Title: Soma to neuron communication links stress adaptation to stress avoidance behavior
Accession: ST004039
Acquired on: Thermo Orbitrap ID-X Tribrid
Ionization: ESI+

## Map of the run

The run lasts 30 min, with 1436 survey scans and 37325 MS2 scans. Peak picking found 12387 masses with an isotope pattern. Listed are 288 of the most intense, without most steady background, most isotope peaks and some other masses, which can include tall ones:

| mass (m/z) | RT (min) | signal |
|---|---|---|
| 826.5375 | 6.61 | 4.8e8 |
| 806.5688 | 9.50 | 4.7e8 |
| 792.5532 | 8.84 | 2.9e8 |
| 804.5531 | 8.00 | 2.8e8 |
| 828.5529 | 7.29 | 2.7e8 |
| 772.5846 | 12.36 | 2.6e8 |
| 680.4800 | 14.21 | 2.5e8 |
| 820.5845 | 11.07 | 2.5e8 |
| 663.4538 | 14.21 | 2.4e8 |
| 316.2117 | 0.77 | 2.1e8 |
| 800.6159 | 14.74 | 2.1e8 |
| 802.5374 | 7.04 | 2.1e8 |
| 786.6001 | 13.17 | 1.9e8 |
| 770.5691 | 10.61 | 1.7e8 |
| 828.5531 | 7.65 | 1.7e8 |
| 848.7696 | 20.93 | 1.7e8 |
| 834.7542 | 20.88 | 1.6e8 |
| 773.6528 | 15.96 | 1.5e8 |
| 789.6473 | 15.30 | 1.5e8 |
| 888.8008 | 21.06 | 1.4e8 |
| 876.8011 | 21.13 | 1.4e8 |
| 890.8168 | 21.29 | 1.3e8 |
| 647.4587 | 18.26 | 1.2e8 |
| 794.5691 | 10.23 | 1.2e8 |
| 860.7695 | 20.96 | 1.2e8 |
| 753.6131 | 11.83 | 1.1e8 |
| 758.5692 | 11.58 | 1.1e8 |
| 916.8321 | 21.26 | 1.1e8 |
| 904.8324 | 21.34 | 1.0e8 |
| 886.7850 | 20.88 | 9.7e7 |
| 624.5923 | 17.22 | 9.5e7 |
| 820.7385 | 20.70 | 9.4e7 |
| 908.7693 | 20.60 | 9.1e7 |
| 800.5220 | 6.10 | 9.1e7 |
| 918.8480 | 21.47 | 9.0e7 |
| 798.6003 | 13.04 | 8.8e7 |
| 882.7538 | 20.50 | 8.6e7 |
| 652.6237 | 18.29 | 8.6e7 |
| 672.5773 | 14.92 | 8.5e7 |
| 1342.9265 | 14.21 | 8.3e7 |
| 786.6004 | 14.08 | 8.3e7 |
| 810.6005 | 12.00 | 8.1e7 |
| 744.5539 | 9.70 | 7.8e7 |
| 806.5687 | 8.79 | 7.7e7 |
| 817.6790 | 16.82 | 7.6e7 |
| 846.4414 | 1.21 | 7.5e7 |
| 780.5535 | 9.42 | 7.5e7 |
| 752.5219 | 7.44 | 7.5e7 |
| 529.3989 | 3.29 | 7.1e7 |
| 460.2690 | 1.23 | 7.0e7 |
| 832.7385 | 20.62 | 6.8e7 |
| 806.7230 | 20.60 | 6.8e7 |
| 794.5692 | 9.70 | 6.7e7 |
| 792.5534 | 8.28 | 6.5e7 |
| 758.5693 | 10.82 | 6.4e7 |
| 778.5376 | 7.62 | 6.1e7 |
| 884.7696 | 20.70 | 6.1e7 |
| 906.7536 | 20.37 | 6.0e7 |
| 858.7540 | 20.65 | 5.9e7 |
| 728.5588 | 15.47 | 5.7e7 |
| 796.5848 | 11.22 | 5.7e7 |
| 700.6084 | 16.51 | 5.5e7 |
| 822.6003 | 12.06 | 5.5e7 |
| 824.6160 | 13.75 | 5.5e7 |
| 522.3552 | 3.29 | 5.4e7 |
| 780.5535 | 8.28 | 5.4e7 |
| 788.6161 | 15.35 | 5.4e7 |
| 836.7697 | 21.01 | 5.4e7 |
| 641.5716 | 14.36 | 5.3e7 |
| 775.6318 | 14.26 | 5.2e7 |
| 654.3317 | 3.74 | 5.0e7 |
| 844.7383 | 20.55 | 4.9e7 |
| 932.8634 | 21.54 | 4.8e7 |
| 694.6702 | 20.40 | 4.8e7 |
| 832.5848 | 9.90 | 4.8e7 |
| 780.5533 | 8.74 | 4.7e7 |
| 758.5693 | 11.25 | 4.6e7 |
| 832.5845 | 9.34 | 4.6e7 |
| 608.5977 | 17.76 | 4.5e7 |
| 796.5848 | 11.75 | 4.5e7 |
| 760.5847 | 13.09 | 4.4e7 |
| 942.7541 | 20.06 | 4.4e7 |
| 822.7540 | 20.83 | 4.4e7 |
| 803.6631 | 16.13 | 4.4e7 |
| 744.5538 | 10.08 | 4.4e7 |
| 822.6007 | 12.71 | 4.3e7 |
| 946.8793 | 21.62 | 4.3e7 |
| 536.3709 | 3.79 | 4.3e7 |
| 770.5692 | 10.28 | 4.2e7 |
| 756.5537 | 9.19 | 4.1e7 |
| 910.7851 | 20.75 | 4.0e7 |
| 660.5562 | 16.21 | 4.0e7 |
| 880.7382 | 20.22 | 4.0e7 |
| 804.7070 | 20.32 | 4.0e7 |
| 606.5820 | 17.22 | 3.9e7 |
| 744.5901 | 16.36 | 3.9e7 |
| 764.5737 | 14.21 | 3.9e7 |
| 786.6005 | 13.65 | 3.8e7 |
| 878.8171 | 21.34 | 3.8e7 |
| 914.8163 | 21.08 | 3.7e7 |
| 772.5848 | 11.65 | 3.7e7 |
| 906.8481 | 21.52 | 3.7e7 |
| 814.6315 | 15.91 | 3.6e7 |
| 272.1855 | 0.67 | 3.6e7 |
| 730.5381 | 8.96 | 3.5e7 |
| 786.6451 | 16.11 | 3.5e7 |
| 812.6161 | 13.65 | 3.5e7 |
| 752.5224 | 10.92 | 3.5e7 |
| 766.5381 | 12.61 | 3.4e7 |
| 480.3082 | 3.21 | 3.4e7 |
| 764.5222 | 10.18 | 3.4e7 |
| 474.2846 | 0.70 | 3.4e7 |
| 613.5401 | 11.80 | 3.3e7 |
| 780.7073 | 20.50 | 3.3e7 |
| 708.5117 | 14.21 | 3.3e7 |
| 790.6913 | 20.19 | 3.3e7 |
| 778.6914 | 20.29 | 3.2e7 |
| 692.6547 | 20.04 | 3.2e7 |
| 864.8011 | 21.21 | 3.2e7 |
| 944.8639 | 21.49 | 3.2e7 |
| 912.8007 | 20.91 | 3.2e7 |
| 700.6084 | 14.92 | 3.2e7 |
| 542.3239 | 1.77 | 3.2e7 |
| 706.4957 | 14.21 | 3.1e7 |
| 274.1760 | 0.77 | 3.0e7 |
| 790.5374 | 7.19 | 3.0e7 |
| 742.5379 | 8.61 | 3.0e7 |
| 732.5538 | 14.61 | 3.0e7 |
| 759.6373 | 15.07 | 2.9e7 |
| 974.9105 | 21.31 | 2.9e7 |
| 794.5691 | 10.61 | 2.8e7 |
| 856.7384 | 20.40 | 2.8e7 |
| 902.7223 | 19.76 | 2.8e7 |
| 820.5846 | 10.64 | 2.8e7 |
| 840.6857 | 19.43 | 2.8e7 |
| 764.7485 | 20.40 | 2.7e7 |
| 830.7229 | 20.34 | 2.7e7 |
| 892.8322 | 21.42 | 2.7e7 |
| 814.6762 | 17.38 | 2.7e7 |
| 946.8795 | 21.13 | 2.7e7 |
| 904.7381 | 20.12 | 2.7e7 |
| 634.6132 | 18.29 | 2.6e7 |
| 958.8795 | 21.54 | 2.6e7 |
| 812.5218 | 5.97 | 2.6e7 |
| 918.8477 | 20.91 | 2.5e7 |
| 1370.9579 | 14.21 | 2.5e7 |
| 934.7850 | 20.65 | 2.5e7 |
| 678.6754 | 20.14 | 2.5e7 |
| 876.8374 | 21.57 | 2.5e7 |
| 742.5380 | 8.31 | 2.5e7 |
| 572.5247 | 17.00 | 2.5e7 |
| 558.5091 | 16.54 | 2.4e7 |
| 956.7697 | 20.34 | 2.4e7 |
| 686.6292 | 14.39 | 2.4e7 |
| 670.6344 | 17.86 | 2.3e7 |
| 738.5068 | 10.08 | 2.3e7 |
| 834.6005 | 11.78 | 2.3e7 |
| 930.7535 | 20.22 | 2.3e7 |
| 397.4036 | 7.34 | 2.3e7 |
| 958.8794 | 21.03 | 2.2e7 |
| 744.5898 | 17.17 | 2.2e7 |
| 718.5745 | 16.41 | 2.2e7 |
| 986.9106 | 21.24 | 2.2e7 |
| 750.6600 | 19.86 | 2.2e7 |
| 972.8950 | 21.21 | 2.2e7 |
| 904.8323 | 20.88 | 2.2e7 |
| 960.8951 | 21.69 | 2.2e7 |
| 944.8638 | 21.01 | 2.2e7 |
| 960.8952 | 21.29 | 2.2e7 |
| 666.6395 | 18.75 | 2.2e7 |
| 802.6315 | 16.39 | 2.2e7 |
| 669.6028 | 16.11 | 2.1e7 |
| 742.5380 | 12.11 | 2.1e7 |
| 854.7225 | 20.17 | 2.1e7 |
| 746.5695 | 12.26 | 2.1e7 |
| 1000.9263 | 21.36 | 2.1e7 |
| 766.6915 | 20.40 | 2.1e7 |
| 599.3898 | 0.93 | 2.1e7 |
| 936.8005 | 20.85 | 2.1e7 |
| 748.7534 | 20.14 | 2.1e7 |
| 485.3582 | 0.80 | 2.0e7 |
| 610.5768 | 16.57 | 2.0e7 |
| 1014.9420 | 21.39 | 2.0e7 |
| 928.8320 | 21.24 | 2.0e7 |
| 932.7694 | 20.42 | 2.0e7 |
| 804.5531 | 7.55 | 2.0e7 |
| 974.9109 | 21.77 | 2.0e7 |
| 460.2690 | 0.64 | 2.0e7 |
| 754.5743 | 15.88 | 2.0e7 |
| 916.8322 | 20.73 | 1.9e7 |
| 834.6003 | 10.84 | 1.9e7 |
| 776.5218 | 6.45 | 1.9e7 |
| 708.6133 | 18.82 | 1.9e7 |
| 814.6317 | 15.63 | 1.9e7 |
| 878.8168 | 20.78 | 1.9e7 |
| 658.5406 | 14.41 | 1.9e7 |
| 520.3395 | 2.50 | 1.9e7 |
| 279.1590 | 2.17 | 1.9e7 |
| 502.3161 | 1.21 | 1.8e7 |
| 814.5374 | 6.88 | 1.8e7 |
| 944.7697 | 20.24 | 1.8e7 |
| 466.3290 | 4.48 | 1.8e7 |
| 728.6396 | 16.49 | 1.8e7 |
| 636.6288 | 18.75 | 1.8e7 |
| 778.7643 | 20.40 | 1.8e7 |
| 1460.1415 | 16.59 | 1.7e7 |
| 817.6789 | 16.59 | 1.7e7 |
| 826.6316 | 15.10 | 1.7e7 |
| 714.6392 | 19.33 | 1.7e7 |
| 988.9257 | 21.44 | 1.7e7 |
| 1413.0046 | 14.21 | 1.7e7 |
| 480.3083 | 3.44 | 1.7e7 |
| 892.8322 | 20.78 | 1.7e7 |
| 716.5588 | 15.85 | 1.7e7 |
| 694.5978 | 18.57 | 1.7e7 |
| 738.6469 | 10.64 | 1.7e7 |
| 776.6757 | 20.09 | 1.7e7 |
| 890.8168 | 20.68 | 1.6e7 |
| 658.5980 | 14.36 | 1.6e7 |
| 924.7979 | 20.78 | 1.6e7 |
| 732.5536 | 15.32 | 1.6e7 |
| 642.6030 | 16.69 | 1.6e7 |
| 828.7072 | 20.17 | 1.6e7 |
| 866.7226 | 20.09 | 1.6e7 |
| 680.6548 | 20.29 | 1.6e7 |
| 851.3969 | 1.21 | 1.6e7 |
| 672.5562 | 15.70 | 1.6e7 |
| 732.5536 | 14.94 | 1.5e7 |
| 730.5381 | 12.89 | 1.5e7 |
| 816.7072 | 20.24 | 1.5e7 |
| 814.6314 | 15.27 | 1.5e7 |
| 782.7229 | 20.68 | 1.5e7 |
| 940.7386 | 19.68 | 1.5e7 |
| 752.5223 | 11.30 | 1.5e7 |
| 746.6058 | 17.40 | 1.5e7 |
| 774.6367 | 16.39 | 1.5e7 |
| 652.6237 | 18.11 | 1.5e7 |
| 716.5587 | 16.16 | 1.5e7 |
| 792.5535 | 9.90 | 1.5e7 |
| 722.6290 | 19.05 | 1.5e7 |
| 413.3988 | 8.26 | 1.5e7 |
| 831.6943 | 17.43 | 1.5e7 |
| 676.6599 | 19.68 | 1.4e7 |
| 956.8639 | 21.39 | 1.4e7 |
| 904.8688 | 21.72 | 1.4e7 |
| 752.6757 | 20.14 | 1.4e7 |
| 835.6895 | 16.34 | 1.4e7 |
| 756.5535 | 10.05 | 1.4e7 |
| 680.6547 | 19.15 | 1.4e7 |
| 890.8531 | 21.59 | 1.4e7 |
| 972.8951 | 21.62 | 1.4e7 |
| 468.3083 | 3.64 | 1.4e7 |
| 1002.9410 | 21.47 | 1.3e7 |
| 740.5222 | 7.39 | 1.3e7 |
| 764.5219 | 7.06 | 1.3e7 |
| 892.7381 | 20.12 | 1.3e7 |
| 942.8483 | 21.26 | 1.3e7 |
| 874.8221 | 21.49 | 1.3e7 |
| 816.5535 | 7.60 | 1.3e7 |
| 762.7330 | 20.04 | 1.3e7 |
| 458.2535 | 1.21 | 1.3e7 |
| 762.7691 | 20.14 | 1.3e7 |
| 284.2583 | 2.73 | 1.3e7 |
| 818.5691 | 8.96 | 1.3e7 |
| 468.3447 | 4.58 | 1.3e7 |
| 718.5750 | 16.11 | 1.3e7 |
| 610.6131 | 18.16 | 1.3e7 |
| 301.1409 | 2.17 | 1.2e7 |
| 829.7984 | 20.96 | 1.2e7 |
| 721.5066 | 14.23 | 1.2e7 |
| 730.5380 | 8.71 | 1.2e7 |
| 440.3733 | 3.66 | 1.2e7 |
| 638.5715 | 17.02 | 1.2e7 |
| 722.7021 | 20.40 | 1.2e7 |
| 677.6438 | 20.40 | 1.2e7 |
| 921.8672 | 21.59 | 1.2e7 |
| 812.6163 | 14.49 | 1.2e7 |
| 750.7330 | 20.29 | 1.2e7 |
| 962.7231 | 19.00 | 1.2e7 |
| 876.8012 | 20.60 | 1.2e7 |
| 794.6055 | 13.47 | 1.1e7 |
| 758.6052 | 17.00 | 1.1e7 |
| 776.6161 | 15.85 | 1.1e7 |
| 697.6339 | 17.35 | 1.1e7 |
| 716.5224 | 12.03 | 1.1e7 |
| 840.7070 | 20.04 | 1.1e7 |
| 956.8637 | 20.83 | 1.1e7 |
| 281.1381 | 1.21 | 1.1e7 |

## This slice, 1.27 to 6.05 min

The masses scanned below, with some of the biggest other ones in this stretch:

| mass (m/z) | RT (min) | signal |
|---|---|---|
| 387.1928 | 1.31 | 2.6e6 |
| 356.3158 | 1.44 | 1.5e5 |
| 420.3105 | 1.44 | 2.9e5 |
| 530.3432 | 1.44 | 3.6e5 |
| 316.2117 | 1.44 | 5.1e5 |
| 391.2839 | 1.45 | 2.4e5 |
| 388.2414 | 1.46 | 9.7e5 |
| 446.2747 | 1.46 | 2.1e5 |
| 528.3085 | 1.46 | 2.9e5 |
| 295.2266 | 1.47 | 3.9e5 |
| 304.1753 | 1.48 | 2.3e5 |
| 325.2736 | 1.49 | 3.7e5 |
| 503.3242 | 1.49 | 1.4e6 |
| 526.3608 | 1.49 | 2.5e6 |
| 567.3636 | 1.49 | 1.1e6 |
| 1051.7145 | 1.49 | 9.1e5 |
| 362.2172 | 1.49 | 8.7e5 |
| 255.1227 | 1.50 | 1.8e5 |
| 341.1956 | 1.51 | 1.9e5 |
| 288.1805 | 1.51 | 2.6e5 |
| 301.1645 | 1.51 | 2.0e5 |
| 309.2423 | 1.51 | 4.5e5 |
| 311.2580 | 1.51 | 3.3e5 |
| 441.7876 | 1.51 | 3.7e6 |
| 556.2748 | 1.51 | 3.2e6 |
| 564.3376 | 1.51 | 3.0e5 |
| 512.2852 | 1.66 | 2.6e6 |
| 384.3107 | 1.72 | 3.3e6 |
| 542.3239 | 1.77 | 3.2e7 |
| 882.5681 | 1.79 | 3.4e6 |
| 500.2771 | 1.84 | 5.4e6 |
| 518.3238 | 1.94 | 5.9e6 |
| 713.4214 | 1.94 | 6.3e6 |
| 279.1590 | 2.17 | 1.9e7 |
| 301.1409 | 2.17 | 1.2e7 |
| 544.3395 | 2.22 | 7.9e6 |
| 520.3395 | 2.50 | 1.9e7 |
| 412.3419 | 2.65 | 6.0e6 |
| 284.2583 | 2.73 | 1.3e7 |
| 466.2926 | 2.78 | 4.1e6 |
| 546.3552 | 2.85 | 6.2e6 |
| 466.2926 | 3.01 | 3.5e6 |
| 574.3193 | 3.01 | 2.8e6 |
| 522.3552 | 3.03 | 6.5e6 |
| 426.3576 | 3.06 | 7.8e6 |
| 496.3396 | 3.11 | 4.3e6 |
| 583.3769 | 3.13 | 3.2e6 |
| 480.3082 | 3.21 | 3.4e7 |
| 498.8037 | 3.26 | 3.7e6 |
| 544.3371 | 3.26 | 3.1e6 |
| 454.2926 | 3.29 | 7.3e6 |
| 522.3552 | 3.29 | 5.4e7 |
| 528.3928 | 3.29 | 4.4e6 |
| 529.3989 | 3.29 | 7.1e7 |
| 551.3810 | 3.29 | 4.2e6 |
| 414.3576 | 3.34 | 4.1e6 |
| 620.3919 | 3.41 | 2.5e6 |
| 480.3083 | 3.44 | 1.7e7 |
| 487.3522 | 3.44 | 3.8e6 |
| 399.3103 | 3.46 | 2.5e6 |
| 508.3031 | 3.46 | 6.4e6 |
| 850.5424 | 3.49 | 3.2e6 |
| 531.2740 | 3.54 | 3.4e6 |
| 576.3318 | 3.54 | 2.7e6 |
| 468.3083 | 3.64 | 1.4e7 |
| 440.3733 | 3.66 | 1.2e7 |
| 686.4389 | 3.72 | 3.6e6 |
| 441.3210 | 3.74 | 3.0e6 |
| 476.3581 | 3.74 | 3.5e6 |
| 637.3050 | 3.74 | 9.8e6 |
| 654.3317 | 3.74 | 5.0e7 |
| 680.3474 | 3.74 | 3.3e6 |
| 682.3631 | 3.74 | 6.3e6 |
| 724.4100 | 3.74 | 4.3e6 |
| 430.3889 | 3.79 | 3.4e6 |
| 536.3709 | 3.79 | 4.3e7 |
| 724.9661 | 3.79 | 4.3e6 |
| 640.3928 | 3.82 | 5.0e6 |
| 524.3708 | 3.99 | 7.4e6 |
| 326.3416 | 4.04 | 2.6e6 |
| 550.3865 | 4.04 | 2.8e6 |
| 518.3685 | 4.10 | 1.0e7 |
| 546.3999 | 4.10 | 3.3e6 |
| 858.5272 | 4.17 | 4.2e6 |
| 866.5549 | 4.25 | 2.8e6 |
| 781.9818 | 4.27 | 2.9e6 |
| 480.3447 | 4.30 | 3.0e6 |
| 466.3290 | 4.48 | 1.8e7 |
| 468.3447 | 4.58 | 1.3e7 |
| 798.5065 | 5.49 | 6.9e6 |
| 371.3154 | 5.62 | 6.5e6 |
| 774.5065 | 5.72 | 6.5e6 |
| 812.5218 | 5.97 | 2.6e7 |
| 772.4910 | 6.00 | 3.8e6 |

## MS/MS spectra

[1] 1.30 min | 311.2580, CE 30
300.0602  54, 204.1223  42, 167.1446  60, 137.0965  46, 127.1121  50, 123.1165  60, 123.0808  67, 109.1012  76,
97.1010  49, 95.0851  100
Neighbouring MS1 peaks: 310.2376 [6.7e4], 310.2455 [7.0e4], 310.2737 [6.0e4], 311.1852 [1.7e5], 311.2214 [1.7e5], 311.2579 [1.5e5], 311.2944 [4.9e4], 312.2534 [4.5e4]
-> Ion formula C19H35O3+; adduct and structure open. Confidence 0.96.
Peaks:
- 95.0851 C7H11+
- 97.1010 C7H13+
- 109.1012 C8H13+
- 123.0808 C8H11O+
- 123.1165 C9H15+
- 127.1121 C8H15O+
- 137.0965 C9H13O+
Ranked candidates for C19H34O3 [M+H]+:
- CCC(C)CC(C)CC(C)CC(C)C1=C(C)C(=O)C(C)(O)O1 (0.17)
- other (0.83)

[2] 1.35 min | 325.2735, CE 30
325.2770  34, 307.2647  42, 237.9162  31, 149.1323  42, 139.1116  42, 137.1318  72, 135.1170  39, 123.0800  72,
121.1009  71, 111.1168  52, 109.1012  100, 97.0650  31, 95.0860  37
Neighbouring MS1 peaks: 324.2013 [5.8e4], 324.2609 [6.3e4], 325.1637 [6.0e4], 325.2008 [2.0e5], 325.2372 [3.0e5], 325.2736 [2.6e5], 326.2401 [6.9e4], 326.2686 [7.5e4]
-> Ion formula C20H37O3+; adduct and structure open. Confidence 0.95.
Peaks:
- 95.0860 C7H11+
- 97.0650 C6H9O+
- 109.1012 C8H13+
- 111.1168 C8H15+
- 121.1009 C9H13+
- 123.0800 C8H11O+
- 135.1170 C10H15+
- 137.1318 C10H17+
- 139.1116 C9H15O+
- 149.1323 C11H17+
- 325.2770 precursor

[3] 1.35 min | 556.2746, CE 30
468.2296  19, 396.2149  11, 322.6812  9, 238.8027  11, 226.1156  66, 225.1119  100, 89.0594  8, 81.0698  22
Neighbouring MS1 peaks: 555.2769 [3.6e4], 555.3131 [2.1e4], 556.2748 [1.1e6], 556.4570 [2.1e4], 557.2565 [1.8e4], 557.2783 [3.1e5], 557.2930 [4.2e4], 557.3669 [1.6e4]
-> Likely formula C27H38O11 ([M+NH4]+, ion C27H42NO11+). Confidence 0.80. Class: Carboxylic acids and derivatives. A better scan would help confirm this.
Peaks:
- 81.0698 C6H9+
- 89.0594 C4H9O2+
- 225.1119 C12H17O4+
Ranked candidates for C27H38O11 [M+NH4]+:
- C=CC(=O)OCC(CC)(COCCC(=O)OCC(CC)(COC(=O)C=C)COC(=O)C=C)COC(=O)C=C (0.33)
- C=CC(=O)OCCC(=O)OCC(CC)(COCC(CC)(COC(=O)C=C)COC(=O)C=C)COC(=O)C=C (in silico) (0.03)
- other (0.64)

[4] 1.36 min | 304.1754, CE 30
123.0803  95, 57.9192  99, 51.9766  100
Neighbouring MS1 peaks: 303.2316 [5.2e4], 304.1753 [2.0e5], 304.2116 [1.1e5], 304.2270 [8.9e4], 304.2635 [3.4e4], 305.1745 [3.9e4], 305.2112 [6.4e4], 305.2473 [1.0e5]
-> Best ion formula, uncertain: C14H26NO6+. A better scan would help confirm this. The spectrum may be mixed.

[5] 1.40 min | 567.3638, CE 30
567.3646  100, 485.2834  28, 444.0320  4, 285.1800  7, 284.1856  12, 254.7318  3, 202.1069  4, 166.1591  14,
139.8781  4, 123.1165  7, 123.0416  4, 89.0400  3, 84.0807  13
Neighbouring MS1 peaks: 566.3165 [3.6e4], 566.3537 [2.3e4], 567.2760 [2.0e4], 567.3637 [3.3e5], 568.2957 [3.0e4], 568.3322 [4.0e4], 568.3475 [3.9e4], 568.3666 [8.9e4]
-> Best ion formula, uncertain: C30H51N2O8+. A better scan would help confirm this. Confidence 0.73.
Peaks:
- 84.0807 C5H10N+
- 123.1165 C9H15+
- 166.1591 C11H20N+
- 202.1069 C9H16NO4+
- 284.1856 C15H26NO4+
- 285.1800 C14H25N2O4+
- 567.3646 precursor

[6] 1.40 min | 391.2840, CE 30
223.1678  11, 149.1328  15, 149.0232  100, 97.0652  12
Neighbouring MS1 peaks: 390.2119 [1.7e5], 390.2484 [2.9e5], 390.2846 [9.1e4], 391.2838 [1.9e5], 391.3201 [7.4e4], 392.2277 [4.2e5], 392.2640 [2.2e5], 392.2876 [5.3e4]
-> Ion formula C24H39O4+; adduct and structure open. Confidence 0.91. Class: Benzene and substituted derivatives.
Peaks:
- 97.0652 C6H9O+
- 149.0232 C8H5O3+
- 149.1328 C11H17+
- 223.1678 C14H23O2+

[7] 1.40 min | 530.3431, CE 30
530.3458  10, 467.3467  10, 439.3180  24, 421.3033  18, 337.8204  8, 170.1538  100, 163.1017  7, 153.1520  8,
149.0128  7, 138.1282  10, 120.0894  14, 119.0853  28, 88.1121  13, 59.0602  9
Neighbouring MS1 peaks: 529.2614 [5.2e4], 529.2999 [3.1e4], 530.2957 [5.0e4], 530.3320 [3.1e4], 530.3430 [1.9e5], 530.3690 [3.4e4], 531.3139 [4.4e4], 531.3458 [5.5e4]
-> Low-mass fragments fit 170.1538 C10H20NO+, 119.0853 C9H11+, 88.1121 C5H14N+, 59.0602 C2H7N2+.

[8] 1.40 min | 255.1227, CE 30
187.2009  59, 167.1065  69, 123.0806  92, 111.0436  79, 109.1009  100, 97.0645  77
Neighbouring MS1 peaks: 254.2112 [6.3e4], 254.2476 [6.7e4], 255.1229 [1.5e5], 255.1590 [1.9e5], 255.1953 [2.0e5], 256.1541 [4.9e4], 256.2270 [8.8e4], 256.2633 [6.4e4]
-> Best ion formula, uncertain: C13H19O5+. A better scan would help confirm this. Confidence 0.74. The spectrum may be mixed.
Peaks:
- 97.0645 C6H9O+
- 109.1009 C8H13+
- 111.0436 C6H7O2+
- 123.0806 C8H11O+
- 167.1065 C10H15O2+

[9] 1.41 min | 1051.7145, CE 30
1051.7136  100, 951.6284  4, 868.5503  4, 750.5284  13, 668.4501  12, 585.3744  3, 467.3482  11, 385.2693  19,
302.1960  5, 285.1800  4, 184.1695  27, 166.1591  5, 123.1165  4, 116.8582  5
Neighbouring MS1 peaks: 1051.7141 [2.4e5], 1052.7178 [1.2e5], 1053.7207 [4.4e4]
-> Low-mass fragments fit 166.1591 C11H20N+, 123.1165 C9H15+.

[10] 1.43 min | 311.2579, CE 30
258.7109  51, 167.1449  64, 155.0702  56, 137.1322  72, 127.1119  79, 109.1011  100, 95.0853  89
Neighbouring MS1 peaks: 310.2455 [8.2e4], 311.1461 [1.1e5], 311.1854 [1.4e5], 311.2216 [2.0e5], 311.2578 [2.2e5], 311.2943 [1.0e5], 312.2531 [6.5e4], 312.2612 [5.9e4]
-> Ion formula C19H35O3+; adduct and structure open. Confidence 0.97.
Peaks:
- 95.0853 C7H11+
- 109.1011 C8H13+
- 127.1119 C8H15O+
- 137.1322 C10H17+
- 155.0702 C8H11O3+

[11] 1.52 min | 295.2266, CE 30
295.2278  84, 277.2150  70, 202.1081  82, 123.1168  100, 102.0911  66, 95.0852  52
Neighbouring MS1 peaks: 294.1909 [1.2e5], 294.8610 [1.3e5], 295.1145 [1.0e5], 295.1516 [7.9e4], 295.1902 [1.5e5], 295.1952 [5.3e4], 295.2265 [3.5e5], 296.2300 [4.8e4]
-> Best ion formula, uncertain: C18H31O3+. Confidence 0.89. The spectrum may be mixed.
Peaks:
- 95.0852 C7H11+
- 123.1168 C9H15+
- 277.2150 C18H29O2+
- 295.2278 precursor

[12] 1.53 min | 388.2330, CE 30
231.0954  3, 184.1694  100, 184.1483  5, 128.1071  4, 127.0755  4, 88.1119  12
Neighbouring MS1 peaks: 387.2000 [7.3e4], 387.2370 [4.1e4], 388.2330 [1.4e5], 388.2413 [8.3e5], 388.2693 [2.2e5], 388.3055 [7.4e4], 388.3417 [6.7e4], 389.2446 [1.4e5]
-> Best ion formula, uncertain: C19H34NO7+. A better scan would help confirm this. Confidence 0.84. The spectrum may be mixed.
Peaks:
- 88.1119 C5H14N+
- 184.1694 C11H22NO+

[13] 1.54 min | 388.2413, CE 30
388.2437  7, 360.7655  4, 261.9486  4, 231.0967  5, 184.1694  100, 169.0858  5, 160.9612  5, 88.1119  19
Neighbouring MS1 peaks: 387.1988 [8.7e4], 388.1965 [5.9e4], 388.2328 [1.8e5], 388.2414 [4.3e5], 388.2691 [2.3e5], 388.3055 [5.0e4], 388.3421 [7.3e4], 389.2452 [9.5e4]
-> Low-mass fragments fit 169.0858 C9H13O3+, 88.1119 C5H14N+. The spectrum may be mixed.

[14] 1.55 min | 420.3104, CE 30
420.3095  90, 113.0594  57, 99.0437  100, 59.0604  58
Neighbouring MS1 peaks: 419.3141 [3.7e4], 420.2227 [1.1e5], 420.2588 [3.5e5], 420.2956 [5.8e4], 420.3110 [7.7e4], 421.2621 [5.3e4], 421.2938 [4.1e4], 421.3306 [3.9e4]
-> Ion formula C25H42NO4+; adduct and structure open. A better scan would help confirm this. Confidence 0.95. The spectrum may be mixed.
Peaks:
- 99.0437 C5H7O2+
- 113.0594 C6H9O2+
- 420.3095 precursor

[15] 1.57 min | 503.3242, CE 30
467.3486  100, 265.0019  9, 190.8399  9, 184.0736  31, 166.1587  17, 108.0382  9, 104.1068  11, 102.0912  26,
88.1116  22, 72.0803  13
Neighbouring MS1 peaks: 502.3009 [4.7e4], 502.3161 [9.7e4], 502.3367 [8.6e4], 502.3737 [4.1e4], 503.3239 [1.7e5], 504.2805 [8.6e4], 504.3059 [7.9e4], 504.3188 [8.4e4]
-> Low-mass fragments fit 166.1587 C11H20N+, 104.1068 C5H14NO+, 102.0912 C5H12NO+, 88.1116 C5H14N+, 72.0803 C4H10N+.

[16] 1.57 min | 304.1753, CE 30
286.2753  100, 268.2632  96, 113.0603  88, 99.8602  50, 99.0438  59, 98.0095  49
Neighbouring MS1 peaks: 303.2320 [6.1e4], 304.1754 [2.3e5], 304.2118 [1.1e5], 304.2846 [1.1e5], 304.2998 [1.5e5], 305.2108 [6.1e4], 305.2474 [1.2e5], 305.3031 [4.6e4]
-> Best ion formula, uncertain: C14H26NO6+. The spectrum may be mixed.

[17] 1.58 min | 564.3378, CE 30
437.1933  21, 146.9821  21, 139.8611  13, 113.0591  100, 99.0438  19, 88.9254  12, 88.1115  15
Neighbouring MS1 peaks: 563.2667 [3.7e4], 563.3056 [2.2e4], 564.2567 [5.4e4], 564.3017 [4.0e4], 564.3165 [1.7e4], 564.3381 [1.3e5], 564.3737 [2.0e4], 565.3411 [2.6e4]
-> Best ion formula, uncertain: C27H50NO11+. A better scan would help confirm this. Confidence 0.88. The spectrum may be mixed.
Peaks:
- 88.1115 C5H14N+
- 99.0438 C5H7O2+
- 113.0591 C6H9O2+

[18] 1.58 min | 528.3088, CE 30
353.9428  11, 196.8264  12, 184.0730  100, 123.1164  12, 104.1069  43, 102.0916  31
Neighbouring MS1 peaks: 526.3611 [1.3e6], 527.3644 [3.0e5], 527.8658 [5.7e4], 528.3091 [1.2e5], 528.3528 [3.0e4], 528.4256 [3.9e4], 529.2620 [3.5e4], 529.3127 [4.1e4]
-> Ranked ion formulas (unconfirmed): C27H47NO7P+, score 0.56. Top candidate: [M+H]+ of C27H46NO7P. If C27H47NO7P+: peaks explained: 184.0730 C5H15NO4P+, 123.1164 C9H15+, 104.1069 C5H14NO+, 102.0916 C5H12NO+. The spectrum may be mixed.

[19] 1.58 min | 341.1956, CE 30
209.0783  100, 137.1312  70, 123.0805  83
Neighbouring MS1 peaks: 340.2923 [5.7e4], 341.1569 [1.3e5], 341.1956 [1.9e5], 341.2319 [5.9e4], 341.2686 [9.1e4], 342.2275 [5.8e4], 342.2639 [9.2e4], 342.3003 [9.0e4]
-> Best ion formula, uncertain: C18H29O6+. A better scan would help confirm this. Confidence 0.84. The spectrum may be mixed.
Peaks:
- 123.0805 C8H11O+
- 137.1312 C10H17+

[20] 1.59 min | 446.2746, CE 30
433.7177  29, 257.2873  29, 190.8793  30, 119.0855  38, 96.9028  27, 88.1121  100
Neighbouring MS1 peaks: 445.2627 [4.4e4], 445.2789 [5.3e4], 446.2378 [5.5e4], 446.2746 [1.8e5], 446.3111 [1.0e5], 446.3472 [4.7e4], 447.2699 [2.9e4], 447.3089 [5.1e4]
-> Likely formula C22H39NO8 ([M+H]+, ion C22H40NO8+). Confidence 0.84. Class: Fatty Acyls. A better scan would help confirm this. The spectrum may be mixed.
Peaks:
- 88.1121 C5H14N+
- 119.0855 C9H11+

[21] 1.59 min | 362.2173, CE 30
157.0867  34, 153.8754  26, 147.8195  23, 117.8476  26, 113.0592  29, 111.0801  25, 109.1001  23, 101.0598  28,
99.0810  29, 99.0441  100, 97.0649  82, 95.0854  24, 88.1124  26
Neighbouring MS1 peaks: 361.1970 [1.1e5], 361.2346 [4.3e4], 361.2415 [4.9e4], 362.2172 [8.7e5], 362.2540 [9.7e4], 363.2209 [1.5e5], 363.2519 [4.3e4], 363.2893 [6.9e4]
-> Ion formula C17H32NO7+; adduct and structure open. A better scan would help confirm this. Confidence 0.95.
Peaks:
- 95.0854 C7H11+
- 97.0649 C6H9O+
- 99.0441 C5H7O2+
- 99.0810 C6H11O+
- 101.0598 C5H9O2+
- 109.1001 C8H13+
- 111.0801 C7H11O+
- 113.0592 C6H9O2+

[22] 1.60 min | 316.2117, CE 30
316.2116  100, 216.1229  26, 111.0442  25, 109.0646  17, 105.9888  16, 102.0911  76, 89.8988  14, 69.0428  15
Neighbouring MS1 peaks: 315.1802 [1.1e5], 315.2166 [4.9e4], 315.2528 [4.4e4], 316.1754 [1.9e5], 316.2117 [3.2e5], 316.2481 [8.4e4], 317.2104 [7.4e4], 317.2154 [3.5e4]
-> Best ion formula, uncertain: C16H30NO5+. A better scan would help confirm this. Confidence 0.88. The spectrum may be mixed.
Peaks:
- 102.0911 C5H12NO+
- 109.0646 C7H9O+
- 111.0442 C6H7O2+
- 216.1229 C10H18NO4+
- 316.2116 precursor
Ranked candidates for C16H29NO5 [M+H]+:
- COC(=O)CCC(=O)OCCN1C(C)(C)CC(O)CC1(C)C (0.35)
- other (0.65)

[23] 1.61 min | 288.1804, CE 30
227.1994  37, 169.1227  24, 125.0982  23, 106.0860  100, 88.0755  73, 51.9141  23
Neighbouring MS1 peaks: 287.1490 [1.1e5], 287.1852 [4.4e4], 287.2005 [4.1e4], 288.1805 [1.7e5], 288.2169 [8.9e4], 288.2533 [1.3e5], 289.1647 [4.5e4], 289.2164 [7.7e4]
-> Best ion formula, uncertain: C14H26NO5+. A better scan would help confirm this. Confidence 0.88. The spectrum may be mixed.
Peaks:
- 88.0755 C4H10NO+
- 106.0860 C4H12NO2+
- 169.1227 C10H17O2+

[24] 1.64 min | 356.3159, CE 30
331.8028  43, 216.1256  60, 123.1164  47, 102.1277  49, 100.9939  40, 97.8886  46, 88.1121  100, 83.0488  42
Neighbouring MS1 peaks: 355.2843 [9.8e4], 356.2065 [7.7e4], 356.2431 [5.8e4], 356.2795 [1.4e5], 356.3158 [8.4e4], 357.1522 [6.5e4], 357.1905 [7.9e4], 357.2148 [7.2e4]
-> Best ion formula, uncertain: C21H42NO3+. Confidence 0.83. The spectrum may be mixed.
Peaks:
- 83.0488 C5H7O+
- 88.1121 C5H14N+
- 102.1277 C6H16N+
- 123.1164 C9H15+
Ranked candidates for C21H41NO3 [M+H]+:
- 16-oxo-16-(pentylamino)hexadecanoic acid, CCCCCNC(=O)CCCCCCCCCCCCCCC(=O)O (0.10)
- other (0.90)

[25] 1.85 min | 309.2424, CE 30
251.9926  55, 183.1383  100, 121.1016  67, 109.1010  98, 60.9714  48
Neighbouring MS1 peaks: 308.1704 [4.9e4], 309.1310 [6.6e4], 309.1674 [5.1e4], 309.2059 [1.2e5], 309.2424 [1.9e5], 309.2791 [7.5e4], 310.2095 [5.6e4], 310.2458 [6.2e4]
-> Ion formula C19H33O3+; adduct and structure open. Confidence 0.92.
Peaks:
- 109.1010 C8H13+
- 121.1016 C9H13+
- 183.1383 C11H19O2+
Ranked candidates for C19H32O3 [M+H]+:
- 1,3-bis[(4-methylcyclohex-3-en-1-yl)methoxy]propan-2-ol, CC1=CCC(COCC(O)COCC2CC=C(C)CC2)CC1 (0.18)
- other (0.82)

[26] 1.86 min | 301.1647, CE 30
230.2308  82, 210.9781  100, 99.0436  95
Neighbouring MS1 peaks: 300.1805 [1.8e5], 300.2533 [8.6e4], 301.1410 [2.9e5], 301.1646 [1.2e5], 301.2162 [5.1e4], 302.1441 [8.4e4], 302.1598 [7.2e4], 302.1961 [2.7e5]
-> Best ion formula, uncertain: C15H25O6+. This ion alone may not settle the call. The spectrum may be mixed.

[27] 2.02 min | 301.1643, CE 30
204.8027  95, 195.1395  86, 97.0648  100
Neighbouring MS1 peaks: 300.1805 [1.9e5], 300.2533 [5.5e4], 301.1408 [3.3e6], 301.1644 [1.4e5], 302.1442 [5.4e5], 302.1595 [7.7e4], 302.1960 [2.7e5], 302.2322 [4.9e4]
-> Best ion formula, uncertain: C15H25O6+. A better scan would help confirm this. The spectrum may be mixed.

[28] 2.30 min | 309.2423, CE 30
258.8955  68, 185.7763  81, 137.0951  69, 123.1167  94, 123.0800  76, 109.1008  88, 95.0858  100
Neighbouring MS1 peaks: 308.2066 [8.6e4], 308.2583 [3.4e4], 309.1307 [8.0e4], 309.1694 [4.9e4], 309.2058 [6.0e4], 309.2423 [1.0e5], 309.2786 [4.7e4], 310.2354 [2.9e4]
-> Ion formula C19H33O3+; adduct and structure open. Confidence 0.91.
Peaks:
- 95.0858 C7H11+
- 109.1008 C8H13+
- 123.0800 C8H11O+
- 123.1167 C9H15+
- 137.0951 C9H13O+
Ranked candidates for C19H32O3 [M+H]+:
- CCCCC(CC)CC1(CC)C=C(CC)C(=CC(=O)OC)O1 (0.08)
- CCC=CCCCCCCCCCC=C1C(=O)OC(C)C1O (0.04)
- other (0.88)

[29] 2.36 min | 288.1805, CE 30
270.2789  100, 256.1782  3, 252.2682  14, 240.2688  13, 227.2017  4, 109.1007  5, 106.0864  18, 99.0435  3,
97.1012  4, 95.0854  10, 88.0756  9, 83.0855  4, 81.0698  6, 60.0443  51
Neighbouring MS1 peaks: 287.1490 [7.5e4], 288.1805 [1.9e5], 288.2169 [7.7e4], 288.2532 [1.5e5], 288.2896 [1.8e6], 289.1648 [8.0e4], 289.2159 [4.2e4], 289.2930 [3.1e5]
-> Best ion formula, uncertain: C14H26NO5+. A better scan would help confirm this. Much of the strong signal is not assigned to this ion. The spectrum may be mixed.

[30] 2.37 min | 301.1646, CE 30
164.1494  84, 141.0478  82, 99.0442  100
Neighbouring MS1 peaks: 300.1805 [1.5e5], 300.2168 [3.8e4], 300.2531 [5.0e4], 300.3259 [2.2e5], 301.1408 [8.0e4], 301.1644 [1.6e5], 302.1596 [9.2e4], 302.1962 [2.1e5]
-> Best ion formula, uncertain: C15H25O6+. This ion alone may not settle the call. The spectrum may be mixed.

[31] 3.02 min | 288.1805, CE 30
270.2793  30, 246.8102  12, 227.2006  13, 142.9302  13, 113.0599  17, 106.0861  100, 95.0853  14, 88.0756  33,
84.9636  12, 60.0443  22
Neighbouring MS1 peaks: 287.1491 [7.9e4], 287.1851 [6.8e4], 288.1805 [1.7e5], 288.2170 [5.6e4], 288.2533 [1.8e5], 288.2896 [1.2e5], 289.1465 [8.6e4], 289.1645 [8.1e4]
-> Best ion formula, uncertain: C14H26NO5+. Confidence 0.76. The spectrum may be mixed.
Peaks:
- 60.0443 C2H6NO+
- 88.0756 C4H10NO+
- 95.0853 C7H11+
- 106.0861 C4H12NO2+
- 113.0599 C6H9O2+

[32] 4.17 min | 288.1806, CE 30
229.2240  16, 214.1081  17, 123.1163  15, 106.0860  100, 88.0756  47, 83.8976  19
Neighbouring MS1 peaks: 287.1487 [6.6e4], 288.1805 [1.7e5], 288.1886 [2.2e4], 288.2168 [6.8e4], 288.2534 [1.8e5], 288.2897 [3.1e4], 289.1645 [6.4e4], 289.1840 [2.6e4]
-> Best ion formula, uncertain: C14H26NO5+. Confidence 0.65. The spectrum may be mixed.
Peaks:
- 88.0756 C4H10NO+
- 106.0860 C4H12NO2+
- 123.1163 C9H15+

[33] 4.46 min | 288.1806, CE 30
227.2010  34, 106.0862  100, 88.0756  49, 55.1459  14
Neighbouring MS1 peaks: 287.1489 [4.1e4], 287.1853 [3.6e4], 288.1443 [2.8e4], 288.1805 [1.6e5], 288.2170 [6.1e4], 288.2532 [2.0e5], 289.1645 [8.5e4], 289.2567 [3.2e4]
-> Best ion formula, uncertain: C14H26NO5+. A better scan would help confirm this. Confidence 0.90. The spectrum may be mixed.
Peaks:
- 88.0756 C4H10NO+
- 106.0862 C4H12NO2+

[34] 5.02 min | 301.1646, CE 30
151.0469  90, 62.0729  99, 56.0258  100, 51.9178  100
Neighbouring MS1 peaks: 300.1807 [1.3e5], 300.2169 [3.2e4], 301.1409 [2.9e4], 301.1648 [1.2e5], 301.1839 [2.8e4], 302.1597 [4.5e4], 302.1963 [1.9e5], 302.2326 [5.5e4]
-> Best ion formula, uncertain: C15H25O6+. This ion alone may not settle the call.

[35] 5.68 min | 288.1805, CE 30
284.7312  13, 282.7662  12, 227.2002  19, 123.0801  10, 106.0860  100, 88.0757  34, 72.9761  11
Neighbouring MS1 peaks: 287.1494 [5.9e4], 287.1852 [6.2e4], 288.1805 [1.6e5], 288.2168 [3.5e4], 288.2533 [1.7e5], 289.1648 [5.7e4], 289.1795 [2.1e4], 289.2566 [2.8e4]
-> Ion formula C14H26NO5+; adduct and structure open. A better scan would help confirm this. Confidence 0.96. The spectrum may be mixed.
Peaks:
- 88.0757 C4H10NO+
- 106.0860 C4H12NO2+
- 123.0801 C8H11O+

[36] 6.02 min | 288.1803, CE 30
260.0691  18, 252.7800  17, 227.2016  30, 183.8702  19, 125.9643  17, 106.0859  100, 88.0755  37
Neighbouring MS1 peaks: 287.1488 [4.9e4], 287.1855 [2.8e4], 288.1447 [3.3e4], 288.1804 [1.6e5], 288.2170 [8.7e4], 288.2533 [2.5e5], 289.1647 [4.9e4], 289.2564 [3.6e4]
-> Ion formula C14H26NO5+; adduct and structure open. A better scan would help confirm this. Confidence 0.96. The spectrum may be mixed.
Peaks:
- 88.0755 C4H10NO+
- 106.0859 C4H12NO2+

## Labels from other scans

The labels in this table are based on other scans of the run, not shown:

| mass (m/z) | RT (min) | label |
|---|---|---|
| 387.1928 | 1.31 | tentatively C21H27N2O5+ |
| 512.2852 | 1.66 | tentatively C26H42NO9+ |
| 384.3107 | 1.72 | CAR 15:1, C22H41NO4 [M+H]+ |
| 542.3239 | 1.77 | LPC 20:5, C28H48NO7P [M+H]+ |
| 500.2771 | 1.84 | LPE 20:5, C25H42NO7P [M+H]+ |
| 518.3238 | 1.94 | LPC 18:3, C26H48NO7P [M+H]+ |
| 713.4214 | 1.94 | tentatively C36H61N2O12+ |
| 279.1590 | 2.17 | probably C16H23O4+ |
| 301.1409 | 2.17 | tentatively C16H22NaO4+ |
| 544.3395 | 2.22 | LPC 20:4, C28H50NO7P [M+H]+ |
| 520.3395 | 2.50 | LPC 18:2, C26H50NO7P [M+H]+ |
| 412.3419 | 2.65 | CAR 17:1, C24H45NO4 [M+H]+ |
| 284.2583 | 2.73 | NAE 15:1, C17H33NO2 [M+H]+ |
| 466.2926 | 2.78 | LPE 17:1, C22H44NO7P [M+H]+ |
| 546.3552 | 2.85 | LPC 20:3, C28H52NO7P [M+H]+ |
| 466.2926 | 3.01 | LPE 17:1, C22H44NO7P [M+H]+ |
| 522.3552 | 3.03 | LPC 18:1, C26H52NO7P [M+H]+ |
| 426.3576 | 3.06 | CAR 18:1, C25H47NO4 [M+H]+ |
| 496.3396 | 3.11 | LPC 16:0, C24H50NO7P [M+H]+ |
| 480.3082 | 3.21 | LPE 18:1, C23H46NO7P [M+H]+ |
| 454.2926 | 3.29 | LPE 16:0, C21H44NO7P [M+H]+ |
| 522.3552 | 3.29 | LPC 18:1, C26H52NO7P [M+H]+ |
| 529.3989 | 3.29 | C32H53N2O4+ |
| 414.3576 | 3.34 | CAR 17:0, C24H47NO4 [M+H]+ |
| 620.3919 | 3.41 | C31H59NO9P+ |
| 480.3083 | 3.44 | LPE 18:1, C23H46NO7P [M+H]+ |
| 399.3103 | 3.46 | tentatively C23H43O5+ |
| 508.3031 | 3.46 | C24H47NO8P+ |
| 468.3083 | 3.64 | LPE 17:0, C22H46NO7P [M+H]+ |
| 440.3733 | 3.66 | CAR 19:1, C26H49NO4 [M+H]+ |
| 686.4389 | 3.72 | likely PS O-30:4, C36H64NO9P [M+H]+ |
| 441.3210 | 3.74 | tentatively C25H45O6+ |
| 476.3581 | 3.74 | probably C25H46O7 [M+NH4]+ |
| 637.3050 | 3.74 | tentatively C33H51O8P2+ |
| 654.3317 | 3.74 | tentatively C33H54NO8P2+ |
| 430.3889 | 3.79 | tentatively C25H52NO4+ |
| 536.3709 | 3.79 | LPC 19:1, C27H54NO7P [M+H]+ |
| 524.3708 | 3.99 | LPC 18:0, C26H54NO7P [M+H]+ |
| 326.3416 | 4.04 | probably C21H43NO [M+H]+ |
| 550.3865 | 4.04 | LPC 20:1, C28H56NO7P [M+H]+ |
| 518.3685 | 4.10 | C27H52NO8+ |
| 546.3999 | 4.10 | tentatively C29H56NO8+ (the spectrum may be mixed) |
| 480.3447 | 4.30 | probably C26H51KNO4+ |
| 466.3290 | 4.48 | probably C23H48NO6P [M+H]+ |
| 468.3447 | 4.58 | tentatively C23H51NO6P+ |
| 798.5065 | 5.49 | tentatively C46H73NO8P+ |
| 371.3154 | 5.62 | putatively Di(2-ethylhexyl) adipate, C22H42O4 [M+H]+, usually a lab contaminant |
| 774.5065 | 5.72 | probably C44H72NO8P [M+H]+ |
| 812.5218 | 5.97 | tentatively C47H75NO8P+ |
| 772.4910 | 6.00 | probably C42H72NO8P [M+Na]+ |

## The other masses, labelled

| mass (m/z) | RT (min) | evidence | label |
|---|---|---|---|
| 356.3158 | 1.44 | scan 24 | tentatively C21H42NO3+ (the spectrum may be mixed) |
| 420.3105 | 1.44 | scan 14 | probably C25H42NO4+ (the spectrum may be mixed) |
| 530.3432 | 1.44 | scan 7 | not assigned |
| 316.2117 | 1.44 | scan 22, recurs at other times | tentatively C16H30NO5+ (the spectrum may be mixed) (perhaps background, or a peak's tail) |
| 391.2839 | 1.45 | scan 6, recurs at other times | C24H39O4+ (perhaps background, or a peak's tail) |
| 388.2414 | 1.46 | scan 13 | not assigned |
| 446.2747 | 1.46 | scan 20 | probably C22H39NO8 [M+H]+ (the spectrum may be mixed) |
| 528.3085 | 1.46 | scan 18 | not assigned |
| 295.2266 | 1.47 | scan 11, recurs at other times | tentatively C18H31O3+ (the spectrum may be mixed) (perhaps background, or a peak's tail) |
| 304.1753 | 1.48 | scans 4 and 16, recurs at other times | tentatively C14H26NO6+ (the spectrum may be mixed) (perhaps background, or a peak's tail) |
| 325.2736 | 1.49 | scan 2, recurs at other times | C20H37O3+ (perhaps background, or a peak's tail) |
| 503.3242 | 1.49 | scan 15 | not assigned |
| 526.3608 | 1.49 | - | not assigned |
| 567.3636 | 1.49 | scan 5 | tentatively C30H51N2O8+ |
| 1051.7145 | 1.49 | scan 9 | not assigned |
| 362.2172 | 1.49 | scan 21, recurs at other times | probably C17H32NO7+ (perhaps background, or a peak's tail) |
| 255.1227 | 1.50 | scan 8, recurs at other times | tentatively C13H19O5+ (the spectrum may be mixed) (perhaps background, or a peak's tail) |
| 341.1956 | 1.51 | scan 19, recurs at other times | tentatively C18H29O6+ (the spectrum may be mixed) (perhaps background, or a peak's tail) |
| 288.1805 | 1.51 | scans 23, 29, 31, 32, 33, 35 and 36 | tentatively C14H26NO5+ (the spectrum may be mixed) |
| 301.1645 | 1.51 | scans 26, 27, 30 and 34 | tentatively C15H25O6+ (the spectrum may be mixed) |
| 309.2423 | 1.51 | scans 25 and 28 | C19H33O3+ |
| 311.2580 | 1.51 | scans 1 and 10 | C19H35O3+ |
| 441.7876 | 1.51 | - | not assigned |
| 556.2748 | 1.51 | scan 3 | probably C27H38O11 [M+NH4]+ |
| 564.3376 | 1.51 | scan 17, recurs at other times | tentatively C27H50NO11+ (the spectrum may be mixed) (perhaps background, or a peak's tail) |
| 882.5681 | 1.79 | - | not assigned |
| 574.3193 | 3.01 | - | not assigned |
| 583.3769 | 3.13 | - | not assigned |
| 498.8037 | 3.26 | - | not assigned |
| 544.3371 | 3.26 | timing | probably [M+Na]+ of the molecule that gives 522.3552 (LPC 18:1) |
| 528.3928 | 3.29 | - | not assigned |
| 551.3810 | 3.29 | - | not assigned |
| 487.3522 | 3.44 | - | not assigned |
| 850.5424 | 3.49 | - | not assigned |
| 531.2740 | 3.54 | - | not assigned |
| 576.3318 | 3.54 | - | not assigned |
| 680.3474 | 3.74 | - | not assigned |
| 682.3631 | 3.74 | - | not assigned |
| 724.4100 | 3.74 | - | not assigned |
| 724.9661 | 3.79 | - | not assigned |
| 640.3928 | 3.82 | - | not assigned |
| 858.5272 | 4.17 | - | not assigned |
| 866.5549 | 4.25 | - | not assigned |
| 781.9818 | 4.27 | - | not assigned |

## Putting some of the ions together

- At 3.29 min, 2 masses probably come from one molecule, LPC 18:1 (C26H52NO7P): 522.3552 [M+H]+ and 544.3371 [M+Na]+.